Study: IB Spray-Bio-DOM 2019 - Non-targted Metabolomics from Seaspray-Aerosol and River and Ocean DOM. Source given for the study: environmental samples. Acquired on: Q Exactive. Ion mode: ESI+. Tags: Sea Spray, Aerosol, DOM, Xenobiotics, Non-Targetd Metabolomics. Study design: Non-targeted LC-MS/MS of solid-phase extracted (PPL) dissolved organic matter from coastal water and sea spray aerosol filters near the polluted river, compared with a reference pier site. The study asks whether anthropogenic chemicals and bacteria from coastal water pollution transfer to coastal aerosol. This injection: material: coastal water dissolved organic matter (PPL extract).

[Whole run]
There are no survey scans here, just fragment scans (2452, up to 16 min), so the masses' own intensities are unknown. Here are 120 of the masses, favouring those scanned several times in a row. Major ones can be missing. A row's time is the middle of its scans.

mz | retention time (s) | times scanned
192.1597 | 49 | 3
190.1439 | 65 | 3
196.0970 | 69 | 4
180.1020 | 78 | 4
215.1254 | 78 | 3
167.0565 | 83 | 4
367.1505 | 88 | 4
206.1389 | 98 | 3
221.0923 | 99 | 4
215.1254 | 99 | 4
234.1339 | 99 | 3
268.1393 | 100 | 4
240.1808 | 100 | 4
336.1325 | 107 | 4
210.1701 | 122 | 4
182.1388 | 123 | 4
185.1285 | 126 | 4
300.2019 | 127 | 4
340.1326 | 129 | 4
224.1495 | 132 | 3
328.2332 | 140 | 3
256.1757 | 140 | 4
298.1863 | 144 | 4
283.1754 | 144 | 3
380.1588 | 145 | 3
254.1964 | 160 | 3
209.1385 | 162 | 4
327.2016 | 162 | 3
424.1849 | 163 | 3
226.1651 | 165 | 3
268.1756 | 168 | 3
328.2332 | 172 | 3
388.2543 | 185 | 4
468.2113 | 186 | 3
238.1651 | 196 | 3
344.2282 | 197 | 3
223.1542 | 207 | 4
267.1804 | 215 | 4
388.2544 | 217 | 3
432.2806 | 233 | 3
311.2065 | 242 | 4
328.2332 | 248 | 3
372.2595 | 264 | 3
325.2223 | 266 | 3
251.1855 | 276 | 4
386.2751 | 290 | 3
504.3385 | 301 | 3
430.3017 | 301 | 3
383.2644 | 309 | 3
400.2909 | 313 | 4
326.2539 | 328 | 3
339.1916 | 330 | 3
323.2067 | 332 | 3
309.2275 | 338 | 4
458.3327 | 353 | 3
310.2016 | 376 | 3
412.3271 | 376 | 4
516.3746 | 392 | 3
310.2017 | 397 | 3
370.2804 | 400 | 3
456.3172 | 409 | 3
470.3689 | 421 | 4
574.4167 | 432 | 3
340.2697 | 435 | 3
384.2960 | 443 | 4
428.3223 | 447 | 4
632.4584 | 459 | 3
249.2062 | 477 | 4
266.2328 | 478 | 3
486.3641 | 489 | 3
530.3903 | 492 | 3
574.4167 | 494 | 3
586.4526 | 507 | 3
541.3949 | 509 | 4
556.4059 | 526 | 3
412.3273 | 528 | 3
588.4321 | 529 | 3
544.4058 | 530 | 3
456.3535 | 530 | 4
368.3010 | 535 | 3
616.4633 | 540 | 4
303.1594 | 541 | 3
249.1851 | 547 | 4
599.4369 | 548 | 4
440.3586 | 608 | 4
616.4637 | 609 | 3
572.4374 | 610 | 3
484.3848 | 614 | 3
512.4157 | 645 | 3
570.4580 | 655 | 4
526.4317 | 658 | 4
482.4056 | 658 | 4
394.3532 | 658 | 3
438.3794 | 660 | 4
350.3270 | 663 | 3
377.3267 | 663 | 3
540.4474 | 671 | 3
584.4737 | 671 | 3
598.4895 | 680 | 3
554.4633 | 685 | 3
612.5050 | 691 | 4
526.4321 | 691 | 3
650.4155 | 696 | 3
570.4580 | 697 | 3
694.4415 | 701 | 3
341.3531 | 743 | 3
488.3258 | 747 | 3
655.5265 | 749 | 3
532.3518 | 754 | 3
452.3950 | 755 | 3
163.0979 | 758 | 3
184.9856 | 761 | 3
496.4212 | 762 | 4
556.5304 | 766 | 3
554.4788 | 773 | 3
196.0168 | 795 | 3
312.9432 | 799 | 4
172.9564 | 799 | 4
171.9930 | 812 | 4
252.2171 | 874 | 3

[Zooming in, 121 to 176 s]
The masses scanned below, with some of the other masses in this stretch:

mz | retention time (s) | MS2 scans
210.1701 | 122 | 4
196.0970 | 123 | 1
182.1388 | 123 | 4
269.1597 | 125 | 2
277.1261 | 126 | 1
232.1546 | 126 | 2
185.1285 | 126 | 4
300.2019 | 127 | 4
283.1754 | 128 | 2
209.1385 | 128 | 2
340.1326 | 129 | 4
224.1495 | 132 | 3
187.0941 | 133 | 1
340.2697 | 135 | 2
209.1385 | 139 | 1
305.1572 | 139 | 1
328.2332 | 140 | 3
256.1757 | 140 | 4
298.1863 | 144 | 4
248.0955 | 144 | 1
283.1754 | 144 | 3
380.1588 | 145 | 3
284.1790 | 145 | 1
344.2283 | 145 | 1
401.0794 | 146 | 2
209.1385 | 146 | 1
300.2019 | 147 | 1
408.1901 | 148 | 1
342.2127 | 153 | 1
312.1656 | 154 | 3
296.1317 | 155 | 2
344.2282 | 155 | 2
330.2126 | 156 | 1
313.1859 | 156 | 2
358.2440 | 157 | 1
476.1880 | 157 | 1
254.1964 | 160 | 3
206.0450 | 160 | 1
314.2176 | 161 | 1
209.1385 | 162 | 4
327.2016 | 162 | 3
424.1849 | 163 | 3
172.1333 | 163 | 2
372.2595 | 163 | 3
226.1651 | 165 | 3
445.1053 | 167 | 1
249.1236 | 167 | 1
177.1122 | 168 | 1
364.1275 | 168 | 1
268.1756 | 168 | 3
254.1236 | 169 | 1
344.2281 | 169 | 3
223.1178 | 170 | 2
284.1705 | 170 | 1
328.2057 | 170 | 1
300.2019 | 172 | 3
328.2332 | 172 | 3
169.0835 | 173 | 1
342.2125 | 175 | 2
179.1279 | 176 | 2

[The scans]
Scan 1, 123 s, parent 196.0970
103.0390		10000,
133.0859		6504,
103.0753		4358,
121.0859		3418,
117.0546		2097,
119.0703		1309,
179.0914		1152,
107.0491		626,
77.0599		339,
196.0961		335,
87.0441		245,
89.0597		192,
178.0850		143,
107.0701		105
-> The ion is C10H14NO3+.
Peak formulas, by exact mass: m/z 196.0961 C10H14NO3+ precursor; m/z 119.0703 C5H11O3+; m/z 117.0546 C5H9O3+; m/z 107.0491 C7H7O+; m/z 103.0753 C5H11O2+; m/z 103.0390 C4H7O3+

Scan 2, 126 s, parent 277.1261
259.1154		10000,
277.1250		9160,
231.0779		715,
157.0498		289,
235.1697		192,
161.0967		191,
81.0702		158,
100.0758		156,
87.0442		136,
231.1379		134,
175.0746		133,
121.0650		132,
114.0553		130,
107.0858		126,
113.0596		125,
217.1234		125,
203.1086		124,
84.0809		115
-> The ion is C10H22NaO7+. This ion alone may not settle the call.
Peak formulas, by exact mass: m/z 277.1250 C10H22NaO7+ precursor; m/z 259.1154 C10H20NaO6+

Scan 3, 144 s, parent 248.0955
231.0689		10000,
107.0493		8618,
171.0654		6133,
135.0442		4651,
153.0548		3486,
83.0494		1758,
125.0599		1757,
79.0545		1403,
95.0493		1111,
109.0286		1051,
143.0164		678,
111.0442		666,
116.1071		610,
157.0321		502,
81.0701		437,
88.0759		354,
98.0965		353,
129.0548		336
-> Ion formula probably C10H18NO4S+.
Peak formulas, by exact mass: m/z 231.0689 C10H15O4S+; m/z 171.0654 C8H11O4+; m/z 157.0321 C7H9O2S+; m/z 153.0548 C8H9O3+; m/z 143.0164 C6H7O2S+; m/z 135.0442 C8H7O2+; m/z 125.0599 C7H9O2+; m/z 111.0442 C6H7O2+; m/z 109.0286 C6H5O2+; m/z 107.0493 C7H7O+; m/z 95.0493 C6H7O+; m/z 83.0494 C5H7O+; m/z 81.0701 C6H9+; m/z 79.0545 C6H7+

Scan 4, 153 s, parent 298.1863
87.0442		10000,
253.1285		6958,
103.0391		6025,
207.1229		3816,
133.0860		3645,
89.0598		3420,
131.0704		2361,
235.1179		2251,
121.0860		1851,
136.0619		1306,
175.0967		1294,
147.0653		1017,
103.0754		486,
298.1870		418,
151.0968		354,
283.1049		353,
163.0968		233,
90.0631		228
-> C12H28NO7+; most likely C12H24O7 as [M+NH4]+. No structure assigned. Likely class: Carboxylic acids and derivatives.
Peak formulas, by exact mass: m/z 298.1870 C12H28NO7+ precursor; m/z 253.1285 C10H21O7+; m/z 235.1179 C10H19O6+; m/z 207.1229 C9H19O5+; m/z 147.0653 C6H11O4+; m/z 131.0704 C6H11O3+; m/z 121.0860 C5H13O3+; m/z 103.0754 C5H11O2+; m/z 103.0391 C4H7O3+; m/z 89.0598 C4H9O2+; m/z 87.0442 C4H7O2+
Candidates for C12H24O7 [M+NH4]+, with the chance of each: CCOC(=O)COCCOCCOCCOCCO 0.48; something else 0.52

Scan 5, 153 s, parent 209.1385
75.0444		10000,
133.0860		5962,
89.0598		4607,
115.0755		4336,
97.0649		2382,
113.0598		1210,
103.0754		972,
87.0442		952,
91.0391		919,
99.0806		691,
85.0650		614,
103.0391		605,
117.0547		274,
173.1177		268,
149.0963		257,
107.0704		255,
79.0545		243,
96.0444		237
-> The ion is C9H21O5+.
Peak formulas, by exact mass: m/z 115.0755 C6H11O2+; m/z 113.0598 C6H9O2+; m/z 103.0754 C5H11O2+; m/z 103.0391 C4H7O3+; m/z 99.0806 C6H11O+; m/z 97.0649 C6H9O+; m/z 91.0391 C3H7O3+; m/z 89.0598 C4H9O2+; m/z 87.0442 C4H7O2+; m/z 85.0650 C5H9O+; m/z 75.0444 C3H7O2+

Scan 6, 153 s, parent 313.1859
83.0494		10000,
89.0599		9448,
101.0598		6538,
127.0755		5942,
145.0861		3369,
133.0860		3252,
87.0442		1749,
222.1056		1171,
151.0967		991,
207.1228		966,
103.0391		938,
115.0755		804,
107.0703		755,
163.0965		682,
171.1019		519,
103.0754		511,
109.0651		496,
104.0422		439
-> C13H29O8+; most likely C13H28O8 as [M+H]+. No structure assigned.
Peak formulas, by exact mass: m/z 207.1228 C9H19O5+; m/z 171.1019 C9H15O3+; m/z 163.0965 C7H15O4+; m/z 151.0967 C6H15O4+; m/z 145.0861 C7H13O3+; m/z 127.0755 C7H11O2+; m/z 115.0755 C6H11O2+; m/z 109.0651 C7H9O+; m/z 107.0703 C4H11O3+; m/z 103.0754 C5H11O2+; m/z 103.0391 C4H7O3+; m/z 101.0598 C5H9O2+; m/z 89.0599 C4H9O2+; m/z 87.0442 C4H7O2+; m/z 83.0494 C5H7O+

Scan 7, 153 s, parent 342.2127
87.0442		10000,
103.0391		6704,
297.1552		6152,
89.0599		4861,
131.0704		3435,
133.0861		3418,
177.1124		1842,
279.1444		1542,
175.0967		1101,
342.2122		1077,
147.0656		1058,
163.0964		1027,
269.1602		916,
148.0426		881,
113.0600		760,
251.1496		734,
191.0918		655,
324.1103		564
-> C14H32NO8+; most likely C14H28O8 as [M+NH4]+. No structure assigned.
Peak formulas, by exact mass: m/z 342.2122 C14H32NO8+ precursor; m/z 297.1552 C12H25O8+; m/z 279.1444 C12H23O7+; m/z 269.1602 C11H25O7+; m/z 251.1496 C11H23O6+; m/z 177.1124 C8H17O4+; m/z 175.0967 C8H15O4+; m/z 163.0964 C7H15O4+; m/z 147.0656 C6H11O4+; m/z 131.0704 C6H11O3+; m/z 113.0600 C6H9O2+; m/z 103.0391 C4H7O3+; m/z 89.0599 C4H9O2+; m/z 87.0442 C4H7O2+
Candidates for C14H28O8 [M+NH4]+, with the chance of each: CCOC(=O)COCCOCCOCCOCCOCCO 0.13; formylmethyl hexaethylene glycol, O=CCOCCOCCOCCOCCOCCOCCO 0.09; something else 0.78

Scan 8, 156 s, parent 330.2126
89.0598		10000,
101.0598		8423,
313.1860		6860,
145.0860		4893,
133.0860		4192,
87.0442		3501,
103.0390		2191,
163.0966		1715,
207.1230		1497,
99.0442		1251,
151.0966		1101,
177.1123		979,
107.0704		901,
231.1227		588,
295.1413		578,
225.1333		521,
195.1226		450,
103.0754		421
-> Elutes with scan 6, and the two masses fit one molecule, C13H28O8, as [M+H]+ there and [M+NH4]+ here. So this ion is probably C13H32NO8+.
Peak formulas, by exact mass: m/z 313.1860 C13H29O8+; m/z 231.1227 C11H19O5+; m/z 225.1333 C9H21O6+; m/z 195.1226 C8H19O5+; m/z 177.1123 C8H17O4+; m/z 163.0966 C7H15O4+; m/z 151.0966 C6H15O4+; m/z 145.0860 C7H13O3+; m/z 107.0704 C4H11O3+; m/z 103.0754 C5H11O2+; m/z 103.0390 C4H7O3+; m/z 101.0598 C5H9O2+; m/z 99.0442 C5H7O2+; m/z 89.0598 C4H9O2+; m/z 87.0442 C4H7O2+
Candidates for C13H28O8 [M+NH4]+, with the chance of each: OCCOCCOCCOCC(O)COCCOCCO (in silico) 0.07; OCCOCCOCCOCCOCC(O)COCCO (in silico) 0.04; pentaerythritol ethoxylate (3/4 EO/OH), OCCOCC(COCCO)(COCCO)COCCO 0.03; something else 0.86

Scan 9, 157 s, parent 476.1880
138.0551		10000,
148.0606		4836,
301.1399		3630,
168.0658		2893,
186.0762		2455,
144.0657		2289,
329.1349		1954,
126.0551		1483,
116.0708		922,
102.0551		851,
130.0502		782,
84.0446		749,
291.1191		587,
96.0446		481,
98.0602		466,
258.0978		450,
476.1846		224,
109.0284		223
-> C19H29N3O11, seen as [M+H]+. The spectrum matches (anNAM)-Ae, CC(=O)NC1C2OCC(O2)C(O)C1OC(C)C(=O)NC(C)C(=O)NC(CCC(=O)O)C(=O)O (MSI level 2).
Peak formulas, by exact mass: m/z 476.1846 C19H30N3O11+ precursor; m/z 329.1349 C14H21N2O7+ from *C(=O)C(C)NC(=O)C(C)OC1C(O)C2COC(O2)C1NC(C)=O; m/z 301.1399 C13H21N2O6+ from *C(C)NC(=O)C(C)OC1C(O)C2COC(O2)C1NC(C)=O; m/z 258.0978 C11H16NO6+ from *C(=O)C(C)OC1C(O)C2COC(O2)C1NC(C)=O; m/z 186.0762 C8H12NO4+ from *C1C(O)C2COC(O2)C1NC(C)=O; m/z 168.0658 C8H10NO3+; m/z 148.0606 C5H10NO4+ from *NC(CCC(=O)O)C(=O)O; m/z 144.0657 C6H10NO3+; m/z 138.0551 C7H8NO2+; m/z 130.0502 C5H8NO3+; m/z 126.0551 C6H8NO2+; m/z 116.0708 C5H10NO2+; m/z 102.0551 C4H8NO2+; m/z 98.0602 C5H8NO+

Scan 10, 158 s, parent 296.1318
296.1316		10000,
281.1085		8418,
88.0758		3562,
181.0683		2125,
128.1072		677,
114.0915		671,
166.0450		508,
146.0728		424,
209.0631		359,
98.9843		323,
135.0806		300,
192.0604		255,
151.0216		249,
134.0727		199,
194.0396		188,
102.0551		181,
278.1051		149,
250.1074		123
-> C15H22NO3S+; most likely C15H21NO3S as [M+H]+. No structure assigned. Likely class: Benzene and substituted derivatives.
Peak formulas, by exact mass: m/z 296.1316 C15H22NO3S+ precursor; m/z 281.1085 C14H19NO3S+•; m/z 209.0631 C11H13O2S+; m/z 181.0683 C10H13OS+; m/z 128.1072 C7H14NO+; m/z 114.0915 C6H12NO+; m/z 88.0758 C4H10NO+
Candidates for C15H21NO3S [M+H]+, with the chance of each: CS(=O)c1ccc(C(=O)C(C)(C)N2CCOCC2)cc1 (in silico) 0.22; something else 0.78

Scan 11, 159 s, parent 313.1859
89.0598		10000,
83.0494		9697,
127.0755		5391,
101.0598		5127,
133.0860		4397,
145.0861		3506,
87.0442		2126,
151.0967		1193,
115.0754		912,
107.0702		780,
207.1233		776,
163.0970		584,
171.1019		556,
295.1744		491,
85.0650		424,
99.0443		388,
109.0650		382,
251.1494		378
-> C13H29O8+; most likely C13H28O8 as [M+H]+. No structure assigned.
Peak formulas, by exact mass: m/z 207.1233 C9H19O5+; m/z 171.1019 C9H15O3+; m/z 163.0970 C7H15O4+; m/z 151.0967 C6H15O4+; m/z 145.0861 C7H13O3+; m/z 127.0755 C7H11O2+; m/z 115.0754 C6H11O2+; m/z 107.0702 C4H11O3+; m/z 101.0598 C5H9O2+; m/z 89.0598 C4H9O2+; m/z 87.0442 C4H7O2+; m/z 85.0650 C5H9O+; m/z 83.0494 C5H7O+

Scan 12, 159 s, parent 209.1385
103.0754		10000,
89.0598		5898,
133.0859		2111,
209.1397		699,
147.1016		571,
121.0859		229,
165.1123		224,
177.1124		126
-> The ion is C9H21O5+.
Peak formulas, by exact mass: m/z 209.1397 C9H21O5+ precursor; m/z 147.1016 C7H15O3+; m/z 103.0754 C5H11O2+; m/z 89.0598 C4H9O2+

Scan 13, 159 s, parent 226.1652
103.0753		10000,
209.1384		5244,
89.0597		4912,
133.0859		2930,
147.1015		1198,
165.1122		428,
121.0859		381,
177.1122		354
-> [M+NH4]+ of C9H20O5, probably COCCOCCOCCOCCO. Likely class: Organooxygen compounds.
Peak formulas, by exact mass: m/z 209.1384 C9H21O5+; m/z 165.1122 C7H17O4+; m/z 147.1015 C7H15O3+ from *CCOCCOCCOC; m/z 103.0753 C5H11O2+ from *CCOCCOC; m/z 89.0597 C4H9O2+
Candidates for C9H20O5 [M+NH4]+, with the chance of each: COCCOCCOCCOCCO 0.81; something else 0.19

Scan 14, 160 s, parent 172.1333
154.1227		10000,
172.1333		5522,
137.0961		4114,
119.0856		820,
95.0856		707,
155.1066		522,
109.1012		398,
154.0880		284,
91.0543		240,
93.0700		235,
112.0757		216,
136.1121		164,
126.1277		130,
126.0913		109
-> C9H17NO2, seen as [M+H]+. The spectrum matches gabapentin, NCC1(CC(=O)O)CCCCC1 (MSI level 2). Class: Organic acids and derivatives > Carboxylic acids and derivatives.
Peak formulas, by exact mass: m/z 172.1333 C9H18NO2+ precursor; m/z 155.1066 C9H15O2+; m/z 154.1227 C9H16NO+; m/z 137.0961 C9H13O+; m/z 136.1121 C9H14N+; m/z 126.1277 C8H16N+; m/z 119.0856 C9H11+; m/z 109.1012 C8H13+; m/z 95.0856 C7H11+; m/z 93.0700 C7H9+; m/z 91.0543 C7H7+

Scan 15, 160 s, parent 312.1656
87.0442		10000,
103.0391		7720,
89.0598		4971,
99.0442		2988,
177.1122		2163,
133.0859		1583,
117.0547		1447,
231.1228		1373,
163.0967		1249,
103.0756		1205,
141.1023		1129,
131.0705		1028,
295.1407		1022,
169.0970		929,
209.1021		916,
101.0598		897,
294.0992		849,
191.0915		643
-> The ion is C12H26NO8+. Likely class: Carboxylic acids and derivatives.
Peak formulas, by exact mass: m/z 231.1228 C11H19O5+; m/z 209.1021 C8H17O6+; m/z 191.0915 C8H15O5+; m/z 177.1122 C8H17O4+; m/z 163.0967 C7H15O4+; m/z 131.0705 C6H11O3+; m/z 117.0547 C5H9O3+; m/z 103.0756 C5H11O2+; m/z 103.0391 C4H7O3+; m/z 101.0598 C5H9O2+; m/z 99.0442 C5H7O2+; m/z 89.0598 C4H9O2+; m/z 87.0442 C4H7O2+

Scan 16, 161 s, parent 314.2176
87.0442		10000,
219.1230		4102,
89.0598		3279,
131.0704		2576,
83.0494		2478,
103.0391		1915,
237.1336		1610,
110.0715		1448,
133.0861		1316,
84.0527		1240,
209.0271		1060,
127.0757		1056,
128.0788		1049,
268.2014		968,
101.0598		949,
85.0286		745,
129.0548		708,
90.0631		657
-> The ion is C13H32NO7+. This ion alone may not settle the call.
Peak formulas, by exact mass: m/z 237.1336 C10H21O6+; m/z 219.1230 C10H19O5+; m/z 131.0704 C6H11O3+; m/z 129.0548 C6H9O3+; m/z 127.0757 C7H11O2+; m/z 103.0391 C4H7O3+; m/z 101.0598 C5H9O2+; m/z 89.0598 C4H9O2+; m/z 87.0442 C4H7O2+; m/z 85.0286 C4H5O2+; m/z 83.0494 C5H7O+

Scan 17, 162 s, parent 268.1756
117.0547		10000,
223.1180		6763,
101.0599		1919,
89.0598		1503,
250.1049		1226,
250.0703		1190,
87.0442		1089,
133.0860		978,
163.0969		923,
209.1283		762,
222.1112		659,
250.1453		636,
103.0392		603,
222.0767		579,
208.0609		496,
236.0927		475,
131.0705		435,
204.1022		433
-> C11H26NO6+; most likely C11H22O6 as [M+NH4]+. No structure assigned. Likely class: Carboxylic acids and derivatives.
Peak formulas, by exact mass: m/z 223.1180 C9H19O6+; m/z 163.0969 C7H15O4+; m/z 131.0705 C6H11O3+; m/z 117.0547 C5H9O3+; m/z 103.0392 C4H7O3+; m/z 101.0599 C5H9O2+; m/z 89.0598 C4H9O2+; m/z 87.0442 C4H7O2+
Candidates for C11H22O6 [M+NH4]+, with the chance of each: methyl 2-[2-[2-(2-ethoxyethoxy)ethoxy]ethoxy]acetate, CCOCCOCCOCCOCC(=O)OC 0.11; something else 0.89

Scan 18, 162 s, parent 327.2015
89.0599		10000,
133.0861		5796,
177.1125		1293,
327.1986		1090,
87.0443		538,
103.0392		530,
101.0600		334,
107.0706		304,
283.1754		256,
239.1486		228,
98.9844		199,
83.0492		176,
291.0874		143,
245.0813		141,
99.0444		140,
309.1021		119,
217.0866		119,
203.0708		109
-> Best structure, with high confidence: heptaethylene glycol, OCCOCCOCCOCCOCCOCCOCCO (C14H30O8, [M+H]+).
Peak formulas, by exact mass: m/z 327.1986 C14H31O8+ precursor; m/z 177.1125 C8H17O4+ from *CCOCCOCCOCCO; m/z 103.0392 C4H7O3+; m/z 89.0599 C4H9O2+ from *CCOCCO; m/z 87.0443 C4H7O2+
Candidates for C14H30O8 [M+H]+, with the chance of each: heptaethylene glycol, OCCOCCOCCOCCOCCOCCOCCO 0.97; something else 0.03

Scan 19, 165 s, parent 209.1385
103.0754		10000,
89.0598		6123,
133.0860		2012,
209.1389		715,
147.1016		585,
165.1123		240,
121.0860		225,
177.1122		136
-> Comes out with scan 13, and the two masses fit one molecule, C9H20O5, as [M+NH4]+ there and [M+H]+ here. The ion is then C9H21O5+.
Peak formulas, by exact mass: m/z 209.1389 C9H21O5+ precursor; m/z 147.1016 C7H15O3+; m/z 103.0754 C5H11O2+; m/z 89.0598 C4H9O2+

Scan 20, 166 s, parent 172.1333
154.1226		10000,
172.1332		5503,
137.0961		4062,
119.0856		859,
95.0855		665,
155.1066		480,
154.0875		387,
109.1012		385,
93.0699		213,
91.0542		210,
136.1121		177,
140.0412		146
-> C9H17NO2, seen as [M+H]+. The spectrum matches gabapentin, NCC1(CC(=O)O)CCCCC1 (MSI level 2). Belongs to Organic acids and derivatives / Carboxylic acids and derivatives.
Peak formulas, by exact mass: m/z 172.1332 C9H18NO2+ precursor; m/z 155.1066 C9H15O2+; m/z 154.1226 C9H16NO+; m/z 137.0961 C9H13O+; m/z 136.1121 C9H14N+; m/z 119.0856 C9H11+; m/z 109.1012 C8H13+; m/z 95.0855 C7H11+; m/z 93.0699 C7H9+; m/z 91.0542 C7H7+

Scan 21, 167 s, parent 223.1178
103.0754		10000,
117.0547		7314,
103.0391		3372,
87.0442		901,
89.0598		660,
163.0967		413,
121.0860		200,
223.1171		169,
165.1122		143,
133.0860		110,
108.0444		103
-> The ion is C9H19O6+.
Peak formulas, by exact mass: m/z 223.1171 C9H19O6+ precursor; m/z 163.0967 C7H15O4+; m/z 117.0547 C5H9O3+; m/z 103.0754 C5H11O2+; m/z 103.0391 C4H7O3+; m/z 89.0598 C4H9O2+; m/z 87.0442 C4H7O2+

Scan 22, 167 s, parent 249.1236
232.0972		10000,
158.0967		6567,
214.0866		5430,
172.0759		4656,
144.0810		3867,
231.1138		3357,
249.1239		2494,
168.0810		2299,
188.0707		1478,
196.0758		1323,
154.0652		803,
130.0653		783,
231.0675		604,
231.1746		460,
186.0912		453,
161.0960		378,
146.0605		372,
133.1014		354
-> The ion is C13H17N2O3+.
Peak formulas, by exact mass: m/z 249.1239 C13H17N2O3+ precursor; m/z 232.0972 C13H14NO3+; m/z 231.1138 C13H15N2O2+; m/z 214.0866 C13H12NO2+; m/z 196.0758 C13H10NO+; m/z 188.0707 C11H10NO2+; m/z 186.0912 C12H12NO+; m/z 172.0759 C11H10NO+; m/z 168.0810 C12H10N+; m/z 158.0967 C11H12N+; m/z 154.0652 C11H8N+; m/z 144.0810 C10H10N+; m/z 130.0653 C9H8N+

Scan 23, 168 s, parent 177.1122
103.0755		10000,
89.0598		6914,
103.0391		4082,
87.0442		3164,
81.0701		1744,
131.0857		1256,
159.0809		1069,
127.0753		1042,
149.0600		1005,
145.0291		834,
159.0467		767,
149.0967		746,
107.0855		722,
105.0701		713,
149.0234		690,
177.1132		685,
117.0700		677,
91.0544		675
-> The ion is C8H17O4+.
Peak formulas, by exact mass: m/z 177.1132 C8H17O4+ precursor; m/z 127.0753 C7H11O2+; m/z 105.0701 C8H9+; m/z 103.0755 C5H11O2+; m/z 103.0391 C4H7O3+; m/z 91.0544 C7H7+; m/z 89.0598 C4H9O2+; m/z 87.0442 C4H7O2+; m/z 81.0701 C6H9+

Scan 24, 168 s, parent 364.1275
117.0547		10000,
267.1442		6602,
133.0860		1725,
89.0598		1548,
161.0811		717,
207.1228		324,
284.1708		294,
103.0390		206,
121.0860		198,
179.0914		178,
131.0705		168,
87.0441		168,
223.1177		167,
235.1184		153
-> C11H26NO10S+; most likely C11H22O10S as [M+NH4]+. No structure assigned. Likely class: Organic sulfuric acids and derivatives.
Peak formulas, by exact mass: m/z 267.1442 C11H23O7+; m/z 161.0811 C7H13O4+; m/z 117.0547 C5H9O3+; m/z 89.0598 C4H9O2+
Candidates for C11H22O10S [M+NH4]+, with the chance of each: COC(=O)COCCOCCOCCOCCOS(=O)(=O)O (in silico) 0.22; something else 0.78

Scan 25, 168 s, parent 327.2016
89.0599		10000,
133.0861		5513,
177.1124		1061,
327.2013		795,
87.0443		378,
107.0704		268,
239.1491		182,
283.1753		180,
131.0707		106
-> The ion is C14H31O8+. Likely class: Organooxygen compounds.
Peak formulas, by exact mass: m/z 327.2013 C14H31O8+ precursor; m/z 177.1124 C8H17O4+; m/z 89.0599 C4H9O2+

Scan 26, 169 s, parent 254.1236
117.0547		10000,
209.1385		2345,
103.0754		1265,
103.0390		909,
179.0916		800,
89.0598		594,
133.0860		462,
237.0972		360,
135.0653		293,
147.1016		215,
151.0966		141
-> C9H20NO7+; most likely C9H16O7 as [M+NH4]+. No structure assigned.
Peak formulas, by exact mass: m/z 179.0916 C7H15O5+; m/z 117.0547 C5H9O3+; m/z 103.0754 C5H11O2+; m/z 103.0390 C4H7O3+; m/z 89.0598 C4H9O2+

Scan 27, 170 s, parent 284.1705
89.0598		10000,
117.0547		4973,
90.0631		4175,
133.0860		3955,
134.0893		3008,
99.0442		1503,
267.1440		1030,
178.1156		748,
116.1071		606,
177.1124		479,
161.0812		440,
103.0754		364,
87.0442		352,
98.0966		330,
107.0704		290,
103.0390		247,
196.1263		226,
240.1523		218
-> C11H26NO7+; most likely C11H22O7 as [M+NH4]+. No structure assigned.
Peak formulas, by exact mass: m/z 267.1440 C11H23O7+; m/z 177.1124 C8H17O4+; m/z 117.0547 C5H9O3+; m/z 99.0442 C5H7O2+; m/z 89.0598 C4H9O2+

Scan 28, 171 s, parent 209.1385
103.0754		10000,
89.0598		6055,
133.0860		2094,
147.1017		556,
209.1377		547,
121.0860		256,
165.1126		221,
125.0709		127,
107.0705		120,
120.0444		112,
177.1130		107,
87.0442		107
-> Elutes with scan 13, and together they fit one molecule, C9H20O5, as [M+NH4]+ there and [M+H]+ here. The ion is then C9H21O5+.
Peak formulas, by exact mass: m/z 209.1377 C9H21O5+ precursor; m/z 147.1017 C7H15O3+; m/z 103.0754 C5H11O2+; m/z 89.0598 C4H9O2+

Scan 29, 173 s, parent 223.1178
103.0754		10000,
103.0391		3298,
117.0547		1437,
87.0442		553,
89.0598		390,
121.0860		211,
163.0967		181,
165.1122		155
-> The ion is C9H19O6+. Likely class: Carboxylic acids and derivatives.
Peak formulas, by exact mass: m/z 117.0547 C5H9O3+; m/z 103.0754 C5H11O2+; m/z 103.0391 C4H7O3+; m/z 87.0442 C4H7O2+

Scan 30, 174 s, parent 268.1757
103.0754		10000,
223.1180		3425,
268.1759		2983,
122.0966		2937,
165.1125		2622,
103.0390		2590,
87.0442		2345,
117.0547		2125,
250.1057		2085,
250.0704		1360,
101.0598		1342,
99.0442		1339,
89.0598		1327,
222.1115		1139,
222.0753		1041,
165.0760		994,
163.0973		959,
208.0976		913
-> The ion is C11H26NO6+.
Peak formulas, by exact mass: m/z 268.1759 C11H26NO6+ precursor; m/z 223.1180 C9H19O6+; m/z 165.1125 C7H17O4+; m/z 165.0760 C6H13O5+; m/z 163.0973 C7H15O4+; m/z 117.0547 C5H9O3+; m/z 103.0754 C5H11O2+; m/z 103.0390 C4H7O3+; m/z 101.0598 C5H9O2+; m/z 99.0442 C5H7O2+; m/z 89.0598 C4H9O2+; m/z 87.0442 C4H7O2+

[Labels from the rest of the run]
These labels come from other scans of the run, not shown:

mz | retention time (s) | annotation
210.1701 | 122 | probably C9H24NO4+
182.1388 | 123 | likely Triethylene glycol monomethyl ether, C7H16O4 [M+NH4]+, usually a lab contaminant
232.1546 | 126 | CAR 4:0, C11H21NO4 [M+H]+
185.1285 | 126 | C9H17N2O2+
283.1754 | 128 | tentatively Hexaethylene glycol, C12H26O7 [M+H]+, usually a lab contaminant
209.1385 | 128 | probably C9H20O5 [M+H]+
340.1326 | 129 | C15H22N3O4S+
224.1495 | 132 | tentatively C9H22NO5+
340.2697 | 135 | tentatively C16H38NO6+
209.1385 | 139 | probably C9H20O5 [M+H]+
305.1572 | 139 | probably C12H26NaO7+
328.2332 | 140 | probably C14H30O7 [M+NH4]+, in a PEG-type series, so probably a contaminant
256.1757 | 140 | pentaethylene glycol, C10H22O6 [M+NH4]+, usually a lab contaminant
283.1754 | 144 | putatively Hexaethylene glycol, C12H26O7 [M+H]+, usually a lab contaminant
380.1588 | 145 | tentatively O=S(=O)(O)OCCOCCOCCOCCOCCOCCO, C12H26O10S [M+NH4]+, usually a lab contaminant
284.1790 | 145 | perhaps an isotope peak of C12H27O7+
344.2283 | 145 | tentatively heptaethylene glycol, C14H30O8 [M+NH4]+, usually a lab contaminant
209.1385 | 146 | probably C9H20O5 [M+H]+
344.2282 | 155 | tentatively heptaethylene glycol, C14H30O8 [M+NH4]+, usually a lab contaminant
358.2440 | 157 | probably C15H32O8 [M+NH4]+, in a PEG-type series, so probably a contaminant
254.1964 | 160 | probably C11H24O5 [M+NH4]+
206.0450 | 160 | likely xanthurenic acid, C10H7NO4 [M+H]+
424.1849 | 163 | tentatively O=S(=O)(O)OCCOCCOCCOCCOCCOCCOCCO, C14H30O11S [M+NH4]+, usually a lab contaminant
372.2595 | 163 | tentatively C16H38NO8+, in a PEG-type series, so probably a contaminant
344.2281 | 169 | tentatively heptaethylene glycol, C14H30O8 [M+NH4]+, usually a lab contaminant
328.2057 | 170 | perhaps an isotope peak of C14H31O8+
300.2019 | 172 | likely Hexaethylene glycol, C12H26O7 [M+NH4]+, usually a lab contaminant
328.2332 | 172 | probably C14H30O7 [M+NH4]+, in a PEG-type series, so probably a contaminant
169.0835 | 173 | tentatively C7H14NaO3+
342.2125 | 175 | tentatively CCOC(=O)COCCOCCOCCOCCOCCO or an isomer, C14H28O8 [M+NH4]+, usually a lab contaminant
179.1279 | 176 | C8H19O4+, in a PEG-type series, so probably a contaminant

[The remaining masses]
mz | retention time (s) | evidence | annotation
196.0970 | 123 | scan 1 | C10H14NO3+
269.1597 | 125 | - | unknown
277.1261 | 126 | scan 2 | probably C10H22NaO7+
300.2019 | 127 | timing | probably [M+NH4]+ of the molecule that gives 283.1754 (tentatively Hexaethylene glycol), usually a lab contaminant
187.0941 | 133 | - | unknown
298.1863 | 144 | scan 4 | probably C12H24O7 [M+NH4]+, in a PEG-type series, so probably a contaminant
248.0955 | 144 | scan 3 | tentatively C10H18NO4S+
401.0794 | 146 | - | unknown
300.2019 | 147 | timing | probably [M+NH4]+ of the molecule that gives 283.1754 (putatively Hexaethylene glycol), usually a lab contaminant
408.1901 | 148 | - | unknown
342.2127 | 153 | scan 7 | probably C14H28O8 [M+NH4]+, in a PEG-type series, so probably a contaminant
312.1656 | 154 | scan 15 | C12H26NO8+
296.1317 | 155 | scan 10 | probably C15H21NO3S [M+H]+
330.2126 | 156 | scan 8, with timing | probably [M+NH4]+ of the molecule that gives 313.1859 (C13H28O8)
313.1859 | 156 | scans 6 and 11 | probably C13H28O8 [M+H]+
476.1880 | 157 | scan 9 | putatively (anNAM)-Ae, C19H29N3O11 [M+H]+
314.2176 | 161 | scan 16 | probably C13H32NO7+, in a PEG-type series, so probably a contaminant
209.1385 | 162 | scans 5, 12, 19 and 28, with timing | probably [M+H]+ of the molecule that gives 226.1651 (likely COCCOCCOCCOCCO), usually a lab contaminant
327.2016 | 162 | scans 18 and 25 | heptaethylene glycol, C14H30O8 [M+H]+, usually a lab contaminant
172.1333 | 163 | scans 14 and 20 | putatively gabapentin, C9H17NO2 [M+H]+
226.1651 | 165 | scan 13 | likely COCCOCCOCCOCCO, C9H20O5 [M+NH4]+, usually a lab contaminant
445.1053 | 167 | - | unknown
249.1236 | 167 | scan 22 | C13H17N2O3+
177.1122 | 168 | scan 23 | C8H17O4+
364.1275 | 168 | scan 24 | probably C11H22O10S [M+NH4]+
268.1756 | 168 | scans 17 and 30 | probably C11H22O6 [M+NH4]+, in a PEG-type series, so probably a contaminant
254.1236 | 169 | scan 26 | probably C9H16O7 [M+NH4]+
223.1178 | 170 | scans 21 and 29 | C9H19O6+, in a PEG-type series, so probably a contaminant
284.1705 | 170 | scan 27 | probably C11H22O7 [M+NH4]+

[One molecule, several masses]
- At 128 s, 2 masses probably come from one molecule, tentatively Hexaethylene glycol (C12H26O7), usually a lab contaminant: 283.1754 [M+H]+ and 300.2019 [M+NH4]+.
- At 144 s, 2 masses probably come from one molecule, putatively Hexaethylene glycol (C12H26O7), usually a lab contaminant: 283.1754 [M+H]+ and 300.2019 [M+NH4]+.
- At 156 s, 2 masses probably come from one molecule, C13H28O8: 313.1859 [M+H]+ and 330.2126 [M+NH4]+.
- At 165 s, 2 masses probably come from one molecule, likely COCCOCCOCCOCCO (C9H20O5), usually a lab contaminant: 226.1651 [M+NH4]+ and 209.1385 [M+H]+.